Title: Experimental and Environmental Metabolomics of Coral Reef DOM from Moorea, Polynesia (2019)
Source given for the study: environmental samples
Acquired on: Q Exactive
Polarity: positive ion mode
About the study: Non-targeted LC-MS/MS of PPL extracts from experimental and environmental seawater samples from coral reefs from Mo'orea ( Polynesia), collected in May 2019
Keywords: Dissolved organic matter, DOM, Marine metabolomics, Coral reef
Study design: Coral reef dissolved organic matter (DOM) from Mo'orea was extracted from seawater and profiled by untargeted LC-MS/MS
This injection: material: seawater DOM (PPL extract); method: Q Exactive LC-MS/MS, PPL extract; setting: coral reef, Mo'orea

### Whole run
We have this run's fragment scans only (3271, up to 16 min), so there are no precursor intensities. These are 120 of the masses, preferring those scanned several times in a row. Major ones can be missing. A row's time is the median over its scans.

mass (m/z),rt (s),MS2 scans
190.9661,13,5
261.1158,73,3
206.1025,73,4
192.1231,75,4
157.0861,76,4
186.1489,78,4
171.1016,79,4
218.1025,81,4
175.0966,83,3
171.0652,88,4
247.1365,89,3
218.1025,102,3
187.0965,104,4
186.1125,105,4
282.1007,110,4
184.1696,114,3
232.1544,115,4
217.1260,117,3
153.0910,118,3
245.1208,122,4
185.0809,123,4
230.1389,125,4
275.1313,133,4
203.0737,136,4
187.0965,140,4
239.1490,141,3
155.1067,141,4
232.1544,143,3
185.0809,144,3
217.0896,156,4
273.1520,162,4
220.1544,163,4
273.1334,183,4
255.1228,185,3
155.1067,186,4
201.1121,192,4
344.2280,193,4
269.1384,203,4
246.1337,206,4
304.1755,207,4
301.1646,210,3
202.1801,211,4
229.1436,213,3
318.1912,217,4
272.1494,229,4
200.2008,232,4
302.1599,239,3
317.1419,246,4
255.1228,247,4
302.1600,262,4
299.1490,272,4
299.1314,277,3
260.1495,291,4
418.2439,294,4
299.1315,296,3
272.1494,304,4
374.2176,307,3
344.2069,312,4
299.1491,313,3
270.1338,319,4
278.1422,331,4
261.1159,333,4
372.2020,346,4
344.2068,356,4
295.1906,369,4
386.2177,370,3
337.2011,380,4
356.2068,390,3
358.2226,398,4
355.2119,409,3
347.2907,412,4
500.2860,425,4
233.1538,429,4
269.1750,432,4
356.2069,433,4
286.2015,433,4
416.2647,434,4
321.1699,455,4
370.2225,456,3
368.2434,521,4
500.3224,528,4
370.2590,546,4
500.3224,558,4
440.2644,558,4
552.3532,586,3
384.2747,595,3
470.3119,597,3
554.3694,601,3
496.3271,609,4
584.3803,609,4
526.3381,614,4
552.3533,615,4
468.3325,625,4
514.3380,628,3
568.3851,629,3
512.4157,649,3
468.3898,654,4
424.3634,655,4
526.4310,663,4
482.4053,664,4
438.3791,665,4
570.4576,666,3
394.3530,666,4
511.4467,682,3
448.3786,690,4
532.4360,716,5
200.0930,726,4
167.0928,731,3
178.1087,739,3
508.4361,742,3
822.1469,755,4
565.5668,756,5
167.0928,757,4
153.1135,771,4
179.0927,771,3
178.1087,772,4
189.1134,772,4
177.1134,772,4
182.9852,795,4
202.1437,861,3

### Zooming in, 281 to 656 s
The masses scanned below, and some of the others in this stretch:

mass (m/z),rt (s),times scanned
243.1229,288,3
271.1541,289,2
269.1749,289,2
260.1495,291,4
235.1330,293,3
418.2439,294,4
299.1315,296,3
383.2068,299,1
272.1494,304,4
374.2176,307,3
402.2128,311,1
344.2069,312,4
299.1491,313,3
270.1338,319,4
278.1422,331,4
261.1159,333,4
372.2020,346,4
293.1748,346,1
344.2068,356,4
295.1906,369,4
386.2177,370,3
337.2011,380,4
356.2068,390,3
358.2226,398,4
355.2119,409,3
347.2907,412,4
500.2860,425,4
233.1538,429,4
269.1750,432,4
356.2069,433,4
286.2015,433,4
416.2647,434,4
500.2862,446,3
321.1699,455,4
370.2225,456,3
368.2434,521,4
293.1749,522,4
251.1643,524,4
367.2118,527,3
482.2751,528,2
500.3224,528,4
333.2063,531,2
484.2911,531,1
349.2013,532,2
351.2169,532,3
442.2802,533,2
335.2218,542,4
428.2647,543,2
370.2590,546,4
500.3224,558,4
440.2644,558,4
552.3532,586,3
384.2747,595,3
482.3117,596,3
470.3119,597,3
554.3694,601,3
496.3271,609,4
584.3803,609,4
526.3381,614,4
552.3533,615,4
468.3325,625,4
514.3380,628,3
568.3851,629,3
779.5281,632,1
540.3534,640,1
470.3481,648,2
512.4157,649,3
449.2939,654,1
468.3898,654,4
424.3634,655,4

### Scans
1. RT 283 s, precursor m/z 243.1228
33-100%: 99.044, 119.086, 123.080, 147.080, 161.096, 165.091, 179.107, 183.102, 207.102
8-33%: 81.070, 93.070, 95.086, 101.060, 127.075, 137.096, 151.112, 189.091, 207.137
The ion is C12H19O5+. Estimated probability 1.00.
Peak assignments:
- 81.070 = C6H9+ (loss of C6H10O5)
- 93.070 = C7H9+ (loss of C5H10O5)
- 95.086 = C7H11+ (loss of C5H8O5)
- 99.044 = C5H7O2+ (loss of C7H12O3)
- 101.060 = C5H9O2+ (loss of C7H10O3)
- 119.086 = C9H11+ (loss of C3H8O5)
- 147.080 = C10H11O+
- 151.112 = C10H15O+ (loss of C2H4O4)
- 161.096 = C11H13O+
- 179.107 = C11H15O2+ (loss of CH2O2 + H2O)
- 183.102 = C10H15O3+ (loss of C2H4O2)
- 189.091 = C12H13O2+ (loss of 3 H2O)
- 207.102 = C12H15O3+ (loss of 2 H2O)

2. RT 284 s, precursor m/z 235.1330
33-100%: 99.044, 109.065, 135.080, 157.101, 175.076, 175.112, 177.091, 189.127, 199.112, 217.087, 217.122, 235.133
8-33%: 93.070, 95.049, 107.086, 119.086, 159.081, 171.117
The ion is C14H19O3+. Estimated probability 0.99.
Peak assignments:
- 93.070 = C7H9+ (loss of C7H10O3)
- 95.049 = C6H7O+ (loss of C8H12O2)
- 99.044 = C5H7O2+ (loss of C9H12O)
- 107.086 = C8H11+ (loss of C6H8O3)
- 109.065 = C7H9O+ (loss of C7H10O2)
- 119.086 = C9H11+ (loss of C5H8O3)
- 157.101 = C12H13+ (loss of C2H6O3)
- 159.081 = C11H11O+ (loss of C3H8O2)
- 171.117 = C13H15+ (loss of CH2O2 + H2O)
- 175.076 = C11H11O2+ (loss of C3H8O)
- 175.112 = C12H15O+ (loss of C2H4O2)
- 177.091 = C11H13O2+ (loss of C3H6O)
- 189.127 = C13H17O+ (loss of CH2O2)
- 199.112 = C14H15O+ (loss of 2 H2O)
- 217.122 = C14H17O2+ (loss of H2O)
- 235.133 = precursor

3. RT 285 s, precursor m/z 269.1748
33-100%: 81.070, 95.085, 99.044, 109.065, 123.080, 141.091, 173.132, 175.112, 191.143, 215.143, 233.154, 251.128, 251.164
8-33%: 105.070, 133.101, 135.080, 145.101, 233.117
The ion is C15H25O4+. Estimated probability 0.99.
Peak assignments:
- 81.070 = C6H9+ (loss of C9H16O4)
- 95.085 = C7H11+ (loss of C8H14O4)
- 99.044 = C5H7O2+ (loss of C10H18O2)
- 105.070 = C8H9+ (loss of C7H16O4)
- 109.065 = C7H9O+ (loss of C8H16O3)
- 141.091 = C8H13O2+ (loss of C7H12O2)
- 173.132 = C13H17+
- 175.112 = C12H15O+
- 191.143 = C13H19O+ (loss of C2H6O3)
- 215.143 = C15H19O+ (loss of 3 H2O)
- 233.154 = C15H21O2+ (loss of 2 H2O)
- 251.164 = C15H23O3+ (loss of H2O)

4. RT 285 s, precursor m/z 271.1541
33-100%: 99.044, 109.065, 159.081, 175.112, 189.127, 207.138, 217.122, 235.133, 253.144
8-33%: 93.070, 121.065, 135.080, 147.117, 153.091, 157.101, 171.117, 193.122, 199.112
The ion is C14H23O5+. Estimated probability 1.00.
Peak assignments:
- 93.070 = C7H9+ (loss of C7H14O5)
- 99.044 = C5H7O2+ (loss of C9H16O3)
- 109.065 = C7H9O+ (loss of C7H14O4)
- 147.117 = C11H15+ (loss of C3H8O5)
- 157.101 = C12H13+
- 159.081 = C11H11O+
- 171.117 = C13H15+
- 175.112 = C12H15O+
- 189.127 = C13H17O+
- 193.122 = C12H17O2+ (loss of C2H6O3)
- 199.112 = C14H15O+
- 207.138 = C13H19O2+ (loss of CH2O2 + H2O)
- 217.122 = C14H17O2+ (loss of 3 H2O)
- 235.133 = C14H19O3+ (loss of 2 H2O)
- 253.144 = C14H21O4+ (loss of H2O)

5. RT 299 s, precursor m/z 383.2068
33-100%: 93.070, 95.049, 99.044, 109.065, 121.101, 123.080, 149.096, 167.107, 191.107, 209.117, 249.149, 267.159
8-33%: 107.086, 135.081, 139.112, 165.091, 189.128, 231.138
C20H31O7+; most likely C20H30O7 as [M+H]+. No structure assigned. Estimated probability 0.87.
Peak assignments:
- 93.070 = C7H9+
- 95.049 = C6H7O+
- 99.044 = C5H7O2+
- 107.086 = C8H11+
- 109.065 = C7H9O+
- 139.112 = C9H15O+
- 189.128 = C13H17O+ (loss of C7H14O6)
- 191.107 = C12H15O2+ (loss of C8H16O5)
- 209.117 = C12H17O3+ (loss of C8H14O4)
- 231.138 = C15H19O2+ (loss of C5H12O5)
- 249.149 = C15H21O3+ (loss of C5H10O4)
- 267.159 = C15H23O4+ (loss of C5H8O3)

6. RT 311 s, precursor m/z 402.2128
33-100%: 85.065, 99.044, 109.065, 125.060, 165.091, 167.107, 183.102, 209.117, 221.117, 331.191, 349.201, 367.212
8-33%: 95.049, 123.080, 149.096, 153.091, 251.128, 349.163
C19H32NO8+; most likely C19H28O8 as [M+NH4]+. No structure assigned. Estimated probability 0.78.
Peak assignments:
- 85.065 = C5H9O+
- 95.049 = C6H7O+
- 99.044 = C5H7O2+
- 109.065 = C7H9O+
- 183.102 = C10H15O3+
- 209.117 = C12H17O3+ (loss of C7H15NO5)
- 221.117 = C13H17O3+ (loss of C6H15NO5)
- 251.128 = C14H19O4+ (loss of C5H13NO4)

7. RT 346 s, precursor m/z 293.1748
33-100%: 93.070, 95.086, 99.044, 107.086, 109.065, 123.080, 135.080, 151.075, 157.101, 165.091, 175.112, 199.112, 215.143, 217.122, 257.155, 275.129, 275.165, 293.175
The ion is C17H25O4+. Estimated probability 1.00.
Peak assignments:
- 93.070 = C7H9+
- 95.086 = C7H11+ (loss of C10H14O4)
- 99.044 = C5H7O2+ (loss of C12H18O2)
- 107.086 = C8H11+ (loss of C9H14O4)
- 109.065 = C7H9O+ (loss of C10H16O3)
- 151.075 = C9H11O2+ (loss of C8H14O2)
- 157.101 = C12H13+ (loss of C5H12O4)
- 175.112 = C12H15O+ (loss of C5H10O3)
- 199.112 = C14H15O+
- 215.143 = C15H19O+ (loss of C2H6O3)
- 217.122 = C14H17O2+ (loss of C3H8O2)
- 257.155 = C17H21O2+ (loss of 2 H2O)
- 275.165 = C17H23O3+ (loss of H2O)
- 293.175 = precursor

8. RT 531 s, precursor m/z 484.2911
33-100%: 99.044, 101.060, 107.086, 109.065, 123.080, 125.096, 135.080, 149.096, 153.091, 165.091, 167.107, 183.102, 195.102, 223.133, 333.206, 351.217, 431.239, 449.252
C25H42NO8+; most likely C25H38O8 as [M+NH4]+. No structure assigned. Estimated probability 0.95.
Peak assignments:
- 99.044 = C5H7O2+
- 101.060 = C5H9O2+
- 107.086 = C8H11+
- 109.065 = C7H9O+
- 183.102 = C10H15O3+
- 195.102 = C11H15O3+
- 223.133 = C13H19O3+
- 333.206 = C20H29O4+ (loss of C5H13NO4)
- 351.217 = C20H31O5+ (loss of C5H11NO3)

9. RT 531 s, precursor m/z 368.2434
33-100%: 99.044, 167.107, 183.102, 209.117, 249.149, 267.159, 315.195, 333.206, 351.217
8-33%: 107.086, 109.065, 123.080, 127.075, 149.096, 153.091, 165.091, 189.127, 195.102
C20H34NO5+; most likely C20H30O5 as [M+NH4]+. No structure assigned. Estimated probability 0.96.
Peak assignments:
- 99.044 = C5H7O2+
- 107.086 = C8H11+
- 109.065 = C7H9O+
- 183.102 = C10H15O3+ (loss of C10H19NO2)
- 189.127 = C13H17O+ (loss of C7H17NO4)
- 195.102 = C11H15O3+ (loss of C9H19NO2)
- 209.117 = C12H17O3+ (loss of C8H17NO2)
- 249.149 = C15H21O3+ (loss of C5H13NO2)
- 267.159 = C15H23O4+ (loss of C5H11NO)
- 315.195 = C20H27O3+ (loss of 2 H2O + NH3)
- 333.206 = C20H29O4+ (loss of H2O + NH3)
- 351.217 = C20H31O5+ (loss of NH3)

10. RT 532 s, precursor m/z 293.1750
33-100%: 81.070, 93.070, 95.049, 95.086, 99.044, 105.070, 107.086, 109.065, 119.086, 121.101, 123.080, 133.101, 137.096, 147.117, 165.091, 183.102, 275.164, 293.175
The ion is C17H25O4+. Estimated probability 0.98.
Peak assignments:
- 81.070 = C6H9+
- 93.070 = C7H9+
- 95.049 = C6H7O+ (loss of C11H18O3)
- 95.086 = C7H11+ (loss of C10H14O4)
- 99.044 = C5H7O2+ (loss of C12H18O2)
- 105.070 = C8H9+ (loss of C9H16O4)
- 107.086 = C8H11+ (loss of C9H14O4)
- 109.065 = C7H9O+ (loss of C10H16O3)
- 119.086 = C9H11+ (loss of C8H14O4)
- 147.117 = C11H15+ (loss of C6H10O4)
- 183.102 = C10H15O3+ (loss of C7H10O)
- 275.164 = C17H23O3+ (loss of H2O)
- 293.175 = precursor

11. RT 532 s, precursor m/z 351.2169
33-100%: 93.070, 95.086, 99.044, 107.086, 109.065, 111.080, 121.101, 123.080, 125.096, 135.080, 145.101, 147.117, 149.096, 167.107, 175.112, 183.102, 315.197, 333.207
The ion is C20H31O5+. Estimated probability 1.00.
Peak assignments:
- 93.070 = C7H9+
- 95.086 = C7H11+
- 99.044 = C5H7O2+
- 107.086 = C8H11+
- 109.065 = C7H9O+
- 111.080 = C7H11O+
- 147.117 = C11H15+
- 175.112 = C12H15O+ (loss of C8H16O4)
- 183.102 = C10H15O3+ (loss of C10H16O2)
- 333.207 = C20H29O4+ (loss of H2O)

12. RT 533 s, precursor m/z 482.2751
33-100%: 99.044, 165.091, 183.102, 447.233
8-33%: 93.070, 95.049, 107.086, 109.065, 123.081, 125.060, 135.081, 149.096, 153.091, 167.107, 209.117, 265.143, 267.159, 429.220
C25H40NO8+; most likely C25H36O8 as [M+NH4]+. No structure assigned. Estimated probability 0.96.
Peak assignments:
- 93.070 = C7H9+
- 95.049 = C6H7O+
- 99.044 = C5H7O2+
- 107.086 = C8H11+
- 109.065 = C7H9O+
- 183.102 = C10H15O3+
- 209.117 = C12H17O3+
- 265.143 = C15H21O4+
- 267.159 = C15H23O4+

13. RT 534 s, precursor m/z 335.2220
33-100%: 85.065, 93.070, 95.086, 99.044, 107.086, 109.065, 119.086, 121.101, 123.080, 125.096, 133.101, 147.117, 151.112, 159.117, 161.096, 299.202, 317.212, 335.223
The ion is C20H31O4+. Estimated probability 1.00.
Peak assignments:
- 85.065 = C5H9O+
- 93.070 = C7H9+
- 95.086 = C7H11+
- 99.044 = C5H7O2+
- 107.086 = C8H11+
- 109.065 = C7H9O+
- 119.086 = C9H11+
- 147.117 = C11H15+ (loss of C9H16O4)
- 151.112 = C10H15O+ (loss of C10H16O3)
- 159.117 = C12H15+ (loss of C8H16O4)
- 161.096 = C11H13O+ (loss of C9H18O3)
- 299.202 = C20H27O2+ (loss of 2 H2O)
- 317.212 = C20H29O3+ (loss of H2O)
- 335.223 = precursor

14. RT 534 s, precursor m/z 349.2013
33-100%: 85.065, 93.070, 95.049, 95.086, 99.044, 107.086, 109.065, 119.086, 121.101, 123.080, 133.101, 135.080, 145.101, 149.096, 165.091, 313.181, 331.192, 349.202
The ion is C20H29O5+. Estimated probability 0.99.
Peak assignments:
- 85.065 = C5H9O+
- 93.070 = C7H9+
- 95.049 = C6H7O+
- 95.086 = C7H11+
- 99.044 = C5H7O2+
- 107.086 = C8H11+
- 109.065 = C7H9O+
- 119.086 = C9H11+
- 331.192 = C20H27O4+ (loss of H2O)
- 349.202 = precursor

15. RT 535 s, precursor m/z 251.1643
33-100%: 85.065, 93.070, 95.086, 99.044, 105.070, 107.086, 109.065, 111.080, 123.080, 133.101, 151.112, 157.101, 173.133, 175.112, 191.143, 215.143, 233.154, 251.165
The ion is C15H23O3+. Estimated probability 1.00.
Peak assignments:
- 85.065 = C5H9O+ (loss of C10H14O2)
- 93.070 = C7H9+ (loss of C8H14O3)
- 95.086 = C7H11+ (loss of C8H12O3)
- 99.044 = C5H7O2+ (loss of C10H16O)
- 105.070 = C8H9+ (loss of C7H14O3)
- 107.086 = C8H11+ (loss of C7H12O3)
- 109.065 = C7H9O+ (loss of C8H14O2)
- 111.080 = C7H11O+ (loss of C8H12O2)
- 151.112 = C10H15O+ (loss of C5H8O2)
- 157.101 = C12H13+
- 173.133 = C13H17+ (loss of C2H6O3)
- 175.112 = C12H15O+ (loss of C3H8O2)
- 191.143 = C13H19O+ (loss of C2H4O2)
- 215.143 = C15H19O+ (loss of 2 H2O)
- 233.154 = C15H21O2+ (loss of H2O)
- 251.165 = precursor

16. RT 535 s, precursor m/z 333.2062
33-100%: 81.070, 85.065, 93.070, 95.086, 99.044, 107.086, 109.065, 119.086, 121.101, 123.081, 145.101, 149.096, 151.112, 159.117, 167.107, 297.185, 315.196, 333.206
The ion is C20H29O4+. Estimated probability 1.00.
Peak assignments:
- 81.070 = C6H9+
- 85.065 = C5H9O+
- 93.070 = C7H9+
- 95.086 = C7H11+
- 99.044 = C5H7O2+
- 107.086 = C8H11+
- 109.065 = C7H9O+
- 119.086 = C9H11+
- 151.112 = C10H15O+ (loss of C10H14O3)
- 159.117 = C12H15+ (loss of C8H14O4)
- 297.185 = C20H25O2+ (loss of 2 H2O)
- 315.196 = C20H27O3+ (loss of H2O)
- 333.206 = precursor

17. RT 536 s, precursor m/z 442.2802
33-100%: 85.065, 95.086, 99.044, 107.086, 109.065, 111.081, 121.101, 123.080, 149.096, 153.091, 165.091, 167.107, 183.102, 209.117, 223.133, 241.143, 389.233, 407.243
C23H40NO7+; most likely C23H36O7 as [M+NH4]+. No structure assigned. Estimated probability 0.94.
Peak assignments:
- 85.065 = C5H9O+
- 95.086 = C7H11+
- 99.044 = C5H7O2+
- 107.086 = C8H11+
- 109.065 = C7H9O+
- 111.081 = C7H11O+
- 183.102 = C10H15O3+
- 209.117 = C12H17O3+
- 223.133 = C13H19O3+
- 241.143 = C13H21O4+
- 389.233 = C23H33O5+ (loss of 2 H2O + NH3)
- 407.243 = C23H35O6+ (loss of H2O + NH3)

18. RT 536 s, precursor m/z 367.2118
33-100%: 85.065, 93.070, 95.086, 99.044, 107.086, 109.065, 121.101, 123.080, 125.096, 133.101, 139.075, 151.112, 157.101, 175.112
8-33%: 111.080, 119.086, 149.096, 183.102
The ion is C20H31O6+. Estimated probability 0.97.
Peak assignments:
- 85.065 = C5H9O+
- 93.070 = C7H9+
- 95.086 = C7H11+
- 99.044 = C5H7O2+
- 107.086 = C8H11+
- 109.065 = C7H9O+
- 111.080 = C7H11O+
- 119.086 = C9H11+
- 151.112 = C10H15O+
- 157.101 = C12H13+
- 175.112 = C12H15O+ (loss of C8H16O5)
- 183.102 = C10H15O3+ (loss of C10H16O3)

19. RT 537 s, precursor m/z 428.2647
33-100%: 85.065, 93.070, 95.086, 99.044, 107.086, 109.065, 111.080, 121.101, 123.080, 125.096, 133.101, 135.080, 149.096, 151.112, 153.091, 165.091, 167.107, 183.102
C22H38NO7+; most likely C22H34O7 as [M+NH4]+. No structure assigned. Estimated probability 0.99.
Peak assignments:
- 85.065 = C5H9O+
- 93.070 = C7H9+
- 95.086 = C7H11+
- 99.044 = C5H7O2+
- 107.086 = C8H11+
- 109.065 = C7H9O+
- 111.080 = C7H11O+
- 151.112 = C10H15O+
- 183.102 = C10H15O3+

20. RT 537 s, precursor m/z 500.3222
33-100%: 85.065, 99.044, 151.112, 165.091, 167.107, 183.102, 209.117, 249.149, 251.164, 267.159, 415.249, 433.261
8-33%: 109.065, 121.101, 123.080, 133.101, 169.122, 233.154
C26H46NO8+; most likely C26H42O8 as [M+NH4]+. No structure assigned. Estimated probability 0.91.
Peak assignments:
- 85.065 = C5H9O+
- 99.044 = C5H7O2+
- 109.065 = C7H9O+
- 151.112 = C10H15O+
- 169.122 = C10H17O2+
- 183.102 = C10H15O3+
- 209.117 = C12H17O3+
- 233.154 = C15H21O2+
- 249.149 = C15H21O3+
- 251.164 = C15H23O3+
- 267.159 = C15H23O4+
- 415.249 = C25H35O5+

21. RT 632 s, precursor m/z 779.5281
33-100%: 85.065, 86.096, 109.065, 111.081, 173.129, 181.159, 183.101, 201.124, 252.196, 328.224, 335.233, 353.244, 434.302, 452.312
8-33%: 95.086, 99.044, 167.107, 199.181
Fragments with one fitting formula: 173.129 C8H17N2O2+, 111.081 C7H11O+, 109.065 C7H9O+, 99.044 C5H7O2+, 95.086 C7H11+, 86.096 C5H12N+, 85.065 C5H9O+. Often a marker: 86.096 (leucine or isoleucine immonium); isomers are possible. No confident formula. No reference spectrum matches.

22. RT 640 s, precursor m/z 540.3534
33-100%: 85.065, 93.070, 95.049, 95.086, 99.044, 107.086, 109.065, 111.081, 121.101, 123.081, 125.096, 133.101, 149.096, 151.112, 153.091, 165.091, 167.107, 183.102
C29H50NO8+; most likely C29H46O8 as [M+NH4]+. No structure assigned. Estimated probability 0.89.
Peak assignments:
- 85.065 = C5H9O+
- 93.070 = C7H9+
- 95.049 = C6H7O+
- 95.086 = C7H11+
- 99.044 = C5H7O2+
- 107.086 = C8H11+
- 109.065 = C7H9O+
- 111.081 = C7H11O+
- 151.112 = C10H15O+
- 183.102 = C10H15O3+

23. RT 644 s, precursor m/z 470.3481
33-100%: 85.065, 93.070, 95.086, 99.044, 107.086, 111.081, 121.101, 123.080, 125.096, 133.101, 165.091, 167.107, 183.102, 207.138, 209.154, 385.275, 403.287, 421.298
Tentative composition C26H48NO6+. Estimated probability 0.57.
Ranked candidates for C26H44O6 [M+NH4]+:
- 0.38 Herboxidiene methyl ester, COC(=O)CC1CCC(C)C(C(C)=CC=CC(C)CC2(C)OC2C(C)C(OC)C(C)O)O1
- 0.03 COC(=O)CC1OC(C(C)=CC=CC(C)CC2(C)OC2C(C)C(OC)C(C)O)CCC1C
- 0.59 other
Peak assignments:
- 85.065 = C5H9O+
- 93.070 = C7H9+
- 95.086 = C7H11+
- 99.044 = C5H7O2+
- 107.086 = C8H11+
- 111.081 = C7H11O+
- 183.102 = C10H15O3+
- 207.138 = C13H19O2+
- 209.154 = C13H21O2+
- 385.275 = C25H37O3+

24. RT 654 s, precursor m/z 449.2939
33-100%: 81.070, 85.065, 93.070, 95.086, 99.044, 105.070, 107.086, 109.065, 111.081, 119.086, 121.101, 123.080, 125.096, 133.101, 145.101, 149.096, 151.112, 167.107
Tentative composition C22H42NO8+. What was isolated is the M+1 isotope of that ion. Estimated probability 0.69.

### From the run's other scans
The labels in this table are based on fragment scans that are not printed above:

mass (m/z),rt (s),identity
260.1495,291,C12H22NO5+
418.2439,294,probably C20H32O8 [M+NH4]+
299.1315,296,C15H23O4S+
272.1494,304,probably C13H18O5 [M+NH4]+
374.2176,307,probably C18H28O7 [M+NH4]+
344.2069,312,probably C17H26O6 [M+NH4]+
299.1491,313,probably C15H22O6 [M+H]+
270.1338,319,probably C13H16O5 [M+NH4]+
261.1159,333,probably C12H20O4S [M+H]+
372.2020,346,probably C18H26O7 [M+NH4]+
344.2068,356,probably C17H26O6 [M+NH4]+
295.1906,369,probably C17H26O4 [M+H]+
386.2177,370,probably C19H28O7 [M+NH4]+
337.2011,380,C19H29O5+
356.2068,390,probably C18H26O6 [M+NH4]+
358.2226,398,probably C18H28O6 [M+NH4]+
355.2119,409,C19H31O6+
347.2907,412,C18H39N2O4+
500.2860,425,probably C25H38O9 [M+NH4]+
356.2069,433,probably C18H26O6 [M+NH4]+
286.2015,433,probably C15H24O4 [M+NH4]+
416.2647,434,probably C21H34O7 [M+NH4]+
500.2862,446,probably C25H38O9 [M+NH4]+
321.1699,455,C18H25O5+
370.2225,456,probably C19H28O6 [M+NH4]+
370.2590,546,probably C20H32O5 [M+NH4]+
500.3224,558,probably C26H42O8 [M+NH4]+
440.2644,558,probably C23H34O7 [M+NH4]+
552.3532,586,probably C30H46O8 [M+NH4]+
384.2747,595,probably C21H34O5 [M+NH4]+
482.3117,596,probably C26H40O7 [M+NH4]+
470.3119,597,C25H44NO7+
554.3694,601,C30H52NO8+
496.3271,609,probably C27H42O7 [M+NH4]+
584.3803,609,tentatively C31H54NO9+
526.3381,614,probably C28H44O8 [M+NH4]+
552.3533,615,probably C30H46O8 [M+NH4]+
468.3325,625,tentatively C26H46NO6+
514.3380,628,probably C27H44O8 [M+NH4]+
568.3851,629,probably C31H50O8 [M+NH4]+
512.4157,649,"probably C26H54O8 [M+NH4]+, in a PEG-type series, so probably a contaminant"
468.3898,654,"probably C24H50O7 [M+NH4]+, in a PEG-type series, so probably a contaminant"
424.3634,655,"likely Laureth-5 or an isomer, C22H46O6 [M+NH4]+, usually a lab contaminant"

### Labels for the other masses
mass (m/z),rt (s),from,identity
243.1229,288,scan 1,C12H19O5+
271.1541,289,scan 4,C14H23O5+
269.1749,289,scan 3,C15H25O4+
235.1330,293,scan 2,C14H19O3+
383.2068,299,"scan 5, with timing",probably [M+H-H2O]+ of the molecule that gives 418.2439 (C20H32O8)
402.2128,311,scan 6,probably C19H28O8 [M+NH4]+
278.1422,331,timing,probably [M+NH4]+ of the molecule that gives 261.1159 (C12H20O4S)
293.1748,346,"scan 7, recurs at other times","C17H25O4+ (perhaps background, or a peak's tail)"
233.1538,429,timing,probably [M+H-2H2O]+ of the molecule that gives 286.2015 (C15H24O4)
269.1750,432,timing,probably [M+H]+ of the molecule that gives 286.2015 (C15H24O4)
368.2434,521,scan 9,probably C20H30O5 [M+NH4]+
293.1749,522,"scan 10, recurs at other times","C17H25O4+ (perhaps background, or a peak's tail)"
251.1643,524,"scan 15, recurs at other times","C15H23O3+ (perhaps background, or a peak's tail)"
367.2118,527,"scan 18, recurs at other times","C20H31O6+ (perhaps background, or a peak's tail)"
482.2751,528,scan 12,probably C25H36O8 [M+NH4]+
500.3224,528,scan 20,probably C26H42O8 [M+NH4]+
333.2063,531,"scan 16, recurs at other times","C20H29O4+ (perhaps background, or a peak's tail)"
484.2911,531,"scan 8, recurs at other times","probably C25H38O8 [M+NH4]+ (perhaps background, or a peak's tail)"
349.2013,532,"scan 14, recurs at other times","C20H29O5+ (perhaps background, or a peak's tail)"
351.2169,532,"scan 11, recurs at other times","C20H31O5+ (perhaps background, or a peak's tail)"
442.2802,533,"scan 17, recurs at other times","probably C23H36O7 [M+NH4]+ (perhaps background, or a peak's tail)"
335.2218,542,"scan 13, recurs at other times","C20H31O4+ (perhaps background, or a peak's tail)"
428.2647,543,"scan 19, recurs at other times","probably C22H34O7 [M+NH4]+ (perhaps background, or a peak's tail)"
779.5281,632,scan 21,unknown
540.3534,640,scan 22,probably C29H46O8 [M+NH4]+
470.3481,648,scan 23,tentatively C26H48NO6+
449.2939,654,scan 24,perhaps an isotope peak of C22H42NO8+

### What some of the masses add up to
- At 294 s, 2 masses probably come from one molecule, C20H32O8: 418.2439 [M+NH4]+ and 383.2068 [M+H-H2O]+.
- At 333 s, 2 masses probably come from one molecule, C12H20O4S: 261.1159 [M+H]+ and 278.1422 [M+NH4]+.
- At 433 s, 3 masses probably come from one molecule, C15H24O4: 286.2015 [M+NH4]+, 269.1750 [M+H]+ and 233.1538 [M+H-2H2O]+.